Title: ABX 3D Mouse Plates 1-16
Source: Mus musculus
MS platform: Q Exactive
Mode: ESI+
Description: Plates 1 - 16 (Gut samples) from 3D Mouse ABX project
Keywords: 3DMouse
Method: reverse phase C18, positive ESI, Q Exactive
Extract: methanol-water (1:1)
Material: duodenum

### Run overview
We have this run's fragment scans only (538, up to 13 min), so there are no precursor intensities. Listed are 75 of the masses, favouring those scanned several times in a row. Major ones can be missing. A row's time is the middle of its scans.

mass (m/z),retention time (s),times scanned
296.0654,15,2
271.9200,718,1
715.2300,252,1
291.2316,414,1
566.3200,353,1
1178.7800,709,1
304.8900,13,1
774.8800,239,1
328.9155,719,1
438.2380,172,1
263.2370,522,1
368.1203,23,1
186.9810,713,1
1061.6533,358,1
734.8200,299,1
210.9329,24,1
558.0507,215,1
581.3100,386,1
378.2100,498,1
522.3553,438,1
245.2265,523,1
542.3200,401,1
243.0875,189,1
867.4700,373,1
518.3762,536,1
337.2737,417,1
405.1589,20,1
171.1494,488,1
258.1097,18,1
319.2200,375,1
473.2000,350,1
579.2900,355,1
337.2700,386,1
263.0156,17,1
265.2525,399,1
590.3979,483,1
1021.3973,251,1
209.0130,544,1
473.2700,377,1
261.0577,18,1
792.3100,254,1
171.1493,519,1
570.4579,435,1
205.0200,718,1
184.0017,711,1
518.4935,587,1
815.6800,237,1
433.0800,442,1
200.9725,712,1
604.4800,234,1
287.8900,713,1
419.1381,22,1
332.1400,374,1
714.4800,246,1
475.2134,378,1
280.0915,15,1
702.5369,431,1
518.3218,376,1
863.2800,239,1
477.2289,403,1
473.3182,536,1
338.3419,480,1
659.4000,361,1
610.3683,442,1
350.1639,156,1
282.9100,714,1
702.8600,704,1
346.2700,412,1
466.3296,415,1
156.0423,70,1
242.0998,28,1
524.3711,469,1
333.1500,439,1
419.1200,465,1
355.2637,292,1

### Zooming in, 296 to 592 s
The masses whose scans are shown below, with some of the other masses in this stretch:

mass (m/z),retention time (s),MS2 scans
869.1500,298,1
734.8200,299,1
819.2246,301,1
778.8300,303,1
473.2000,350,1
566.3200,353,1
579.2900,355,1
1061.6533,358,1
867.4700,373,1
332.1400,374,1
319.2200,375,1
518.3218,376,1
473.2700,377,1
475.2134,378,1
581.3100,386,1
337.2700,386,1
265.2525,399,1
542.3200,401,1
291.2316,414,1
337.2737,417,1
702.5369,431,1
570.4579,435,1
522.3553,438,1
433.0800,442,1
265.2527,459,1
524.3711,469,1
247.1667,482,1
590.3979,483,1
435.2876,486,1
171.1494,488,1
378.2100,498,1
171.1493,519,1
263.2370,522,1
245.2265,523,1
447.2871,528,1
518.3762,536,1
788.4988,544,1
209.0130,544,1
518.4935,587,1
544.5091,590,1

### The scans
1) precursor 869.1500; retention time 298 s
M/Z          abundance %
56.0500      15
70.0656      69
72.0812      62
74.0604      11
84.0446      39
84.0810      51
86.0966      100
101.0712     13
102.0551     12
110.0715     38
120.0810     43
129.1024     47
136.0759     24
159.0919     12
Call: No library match. No formula scored well. By mass alone: 129.1024 C6H13N2O+, 86.0966 C5H12N+, 84.0810 C5H10N+, 72.0812 C4H10N+, 70.0656 C4H8N+. Commonly read as 86.0966 (leucine or isoleucine immonium), 84.0810 (lysine or pipecolate immonium), 70.0656 (proline immonium), though other structures fit.

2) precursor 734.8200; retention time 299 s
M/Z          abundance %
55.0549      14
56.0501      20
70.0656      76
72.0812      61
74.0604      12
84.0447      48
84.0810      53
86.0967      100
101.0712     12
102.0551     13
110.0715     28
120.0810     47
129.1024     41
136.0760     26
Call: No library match. No formula scored well. By mass alone: 86.0967 C5H12N+, 84.0810 C5H10N+, 84.0447 C4H6NO+, 72.0812 C4H10N+, 70.0656 C4H8N+. Commonly read as 86.0967 (leucine or isoleucine immonium), 84.0810 (lysine or pipecolate immonium), 84.0447 (glutamate or glutamine fragment), though other structures fit.

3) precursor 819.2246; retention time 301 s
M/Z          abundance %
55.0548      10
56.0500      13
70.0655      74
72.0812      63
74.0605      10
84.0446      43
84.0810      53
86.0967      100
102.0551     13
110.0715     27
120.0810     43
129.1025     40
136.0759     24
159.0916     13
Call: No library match. No formula scored well. By mass alone: 86.0967 C5H12N+, 84.0810 C5H10N+, 84.0446 C4H6NO+, 72.0812 C4H10N+, 70.0655 C4H8N+. Commonly read as 86.0967 (leucine or isoleucine immonium), 84.0810 (lysine or pipecolate immonium), 84.0446 (glutamate or glutamine fragment), though other structures fit.

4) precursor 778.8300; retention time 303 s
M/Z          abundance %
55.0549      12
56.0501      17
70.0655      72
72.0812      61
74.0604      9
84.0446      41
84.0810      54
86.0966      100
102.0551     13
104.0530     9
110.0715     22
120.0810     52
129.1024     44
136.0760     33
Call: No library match. No formula scored well. By mass alone: 120.0810 C8H10N+, 86.0966 C5H12N+, 84.0810 C5H10N+, 72.0812 C4H10N+, 70.0655 C4H8N+. Commonly read as 120.0810 (phenylalanine immonium), 86.0966 (leucine or isoleucine immonium), 84.0810 (lysine or pipecolate immonium), though other structures fit.

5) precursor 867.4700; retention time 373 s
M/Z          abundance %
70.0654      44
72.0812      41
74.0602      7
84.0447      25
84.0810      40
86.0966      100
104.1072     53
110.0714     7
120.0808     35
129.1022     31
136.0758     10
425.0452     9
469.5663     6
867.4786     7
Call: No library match. No formula scored well. By mass alone: 104.1072 C5H14NO+, 86.0966 C5H12N+, 84.0810 C5H10N+, 72.0812 C4H10N+, 70.0654 C4H8N+. Commonly read as 104.1072 (choline), 86.0966 (leucine or isoleucine immonium), 84.0810 (lysine or pipecolate immonium), though other structures fit.

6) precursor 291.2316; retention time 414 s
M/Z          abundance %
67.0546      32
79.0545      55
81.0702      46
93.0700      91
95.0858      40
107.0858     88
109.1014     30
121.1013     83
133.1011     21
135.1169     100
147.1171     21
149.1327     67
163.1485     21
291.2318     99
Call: Fragment formulas: 135.1169 C10H15+, 93.0700 C7H9+. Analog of FA 18:4 ethyl ester; mass difference -14.0157, -CH2. Formula C19H30O2, [M+H]+. Reads as one CH2 fewer (demethylated form or lower homolog). The link is tentative.

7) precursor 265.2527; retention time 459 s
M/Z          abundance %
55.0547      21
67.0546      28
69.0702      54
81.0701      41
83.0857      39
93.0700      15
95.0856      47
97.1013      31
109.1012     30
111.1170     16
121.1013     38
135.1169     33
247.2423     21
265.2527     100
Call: Assigned ions: 135.1169 C10H15+, 121.1013 C9H13+, 95.0856 C7H11+, 83.0857 C6H11+, 81.0701 C6H9+, 69.0702 C5H9+. [M+H-H2O]+ of FA 18:1, C18H34O2; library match, given at the level the spectrum supports. The chain is known only by its carbons and double bonds.

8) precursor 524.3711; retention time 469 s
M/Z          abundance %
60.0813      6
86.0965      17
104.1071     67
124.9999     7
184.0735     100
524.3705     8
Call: Fragments: 184.0735 C5H15NO4P+, 124.9999 C2H6O4P+, 104.1071 C5H14NO+, 86.0965 C5H12N+. Fragments are those of a lysophosphatidylcholine. Mass fits LPC 18:0, C26H54NO7P, as [M+H]+. The spectrum gives chain length, not branching or attachment site.

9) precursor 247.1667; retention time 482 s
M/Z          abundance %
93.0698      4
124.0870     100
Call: Fragments: 124.0870 C6H10N3+, 93.0698 C7H9+. Composition C12H19N6+; not identified further. (p = 0.98)

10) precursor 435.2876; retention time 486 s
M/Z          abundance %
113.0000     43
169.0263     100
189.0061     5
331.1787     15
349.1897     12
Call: Composition C27H40NaO3+; not identified further. Another ion of the same compound would help confirm this. (p = 0.93)

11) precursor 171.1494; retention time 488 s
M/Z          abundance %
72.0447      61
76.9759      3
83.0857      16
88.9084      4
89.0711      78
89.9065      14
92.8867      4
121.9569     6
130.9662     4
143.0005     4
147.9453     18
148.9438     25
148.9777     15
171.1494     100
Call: Assigned product ions: 89.0711 C3H9N2O+, 83.0857 C6H11+, 72.0447 C3H6NO+. C9H19N2O+; most likely C9H18N2O as [M+H]+. No structure assigned. (p = 0.95).
Possible structures for C9H18N2O [M+H]+ (probability): 3-Cyclohexyl-1,1-dimethylurea, CN(C)C(=O)NC1CCCCC1 0.47; other 0.53

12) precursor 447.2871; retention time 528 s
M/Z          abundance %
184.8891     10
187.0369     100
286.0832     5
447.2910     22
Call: Composition C28H40NaO3+; not identified further. (p = 0.97) Likely class: Prenol lipids. Another ion of the same compound would help confirm this.

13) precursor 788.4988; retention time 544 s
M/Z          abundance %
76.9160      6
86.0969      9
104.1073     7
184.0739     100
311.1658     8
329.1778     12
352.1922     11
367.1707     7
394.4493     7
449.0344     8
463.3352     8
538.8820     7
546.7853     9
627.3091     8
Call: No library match. No formula scored well. By mass alone: 104.1073 C5H14NO+, 86.0969 C5H12N+.

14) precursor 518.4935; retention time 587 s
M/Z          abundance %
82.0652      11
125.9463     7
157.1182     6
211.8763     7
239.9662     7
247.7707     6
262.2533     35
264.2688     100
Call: Assigned product ions: 264.2688 C18H34N+, 262.2533 C18H32N+, 82.0652 C5H8N+. ceramide; Cer 34:2;O2; C34H65NO3; [M+H-H2O]+. Sum composition; the individual chains are not resolved.

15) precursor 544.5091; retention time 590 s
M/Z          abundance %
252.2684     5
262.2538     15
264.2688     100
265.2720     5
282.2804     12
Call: Fragment formulas: 282.2804 C18H36NO+, 264.2688 C18H34N+, 262.2538 C18H32N+, 252.2684 C17H34N+. The fragments point to ceramide: Cer 18:1;O2/18:2, C36H67NO3, [M+H-H2O]+. Double-bond positions are not determined.

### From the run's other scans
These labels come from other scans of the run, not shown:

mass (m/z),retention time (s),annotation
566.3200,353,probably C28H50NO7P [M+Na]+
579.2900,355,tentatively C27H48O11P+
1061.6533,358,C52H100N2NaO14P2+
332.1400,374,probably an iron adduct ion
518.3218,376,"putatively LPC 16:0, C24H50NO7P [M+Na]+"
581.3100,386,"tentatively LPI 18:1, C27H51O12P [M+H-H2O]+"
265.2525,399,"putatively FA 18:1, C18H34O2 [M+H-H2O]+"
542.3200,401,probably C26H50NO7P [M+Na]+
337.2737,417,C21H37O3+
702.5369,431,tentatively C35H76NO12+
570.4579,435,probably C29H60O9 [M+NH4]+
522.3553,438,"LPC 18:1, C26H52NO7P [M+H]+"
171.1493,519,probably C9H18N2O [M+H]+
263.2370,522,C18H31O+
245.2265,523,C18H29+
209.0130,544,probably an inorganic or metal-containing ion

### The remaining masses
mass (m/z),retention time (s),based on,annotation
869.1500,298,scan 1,unknown
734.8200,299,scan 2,unknown
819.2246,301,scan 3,unknown
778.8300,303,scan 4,unknown
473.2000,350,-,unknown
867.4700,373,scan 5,unknown
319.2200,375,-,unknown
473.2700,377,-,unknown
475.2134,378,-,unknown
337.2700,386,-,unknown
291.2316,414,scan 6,probably C19H30O2 [M+H]+
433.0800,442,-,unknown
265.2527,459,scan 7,"putatively FA 18:1, C18H34O2 [M+H-H2O]+"
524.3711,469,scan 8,"LPC 18:0, C26H54NO7P [M+H]+"
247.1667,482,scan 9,C12H19N6+
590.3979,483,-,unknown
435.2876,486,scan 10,probably C27H40NaO3+
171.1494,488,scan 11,probably C9H18N2O [M+H]+
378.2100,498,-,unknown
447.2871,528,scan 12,probably C28H40NaO3+
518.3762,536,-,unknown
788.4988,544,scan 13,unknown
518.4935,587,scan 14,"Cer 34:2;O2, C34H65NO3 [M+H-H2O]+"
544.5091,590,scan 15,"Cer 18:1;O2/18:2, C36H67NO3 [M+H-H2O]+"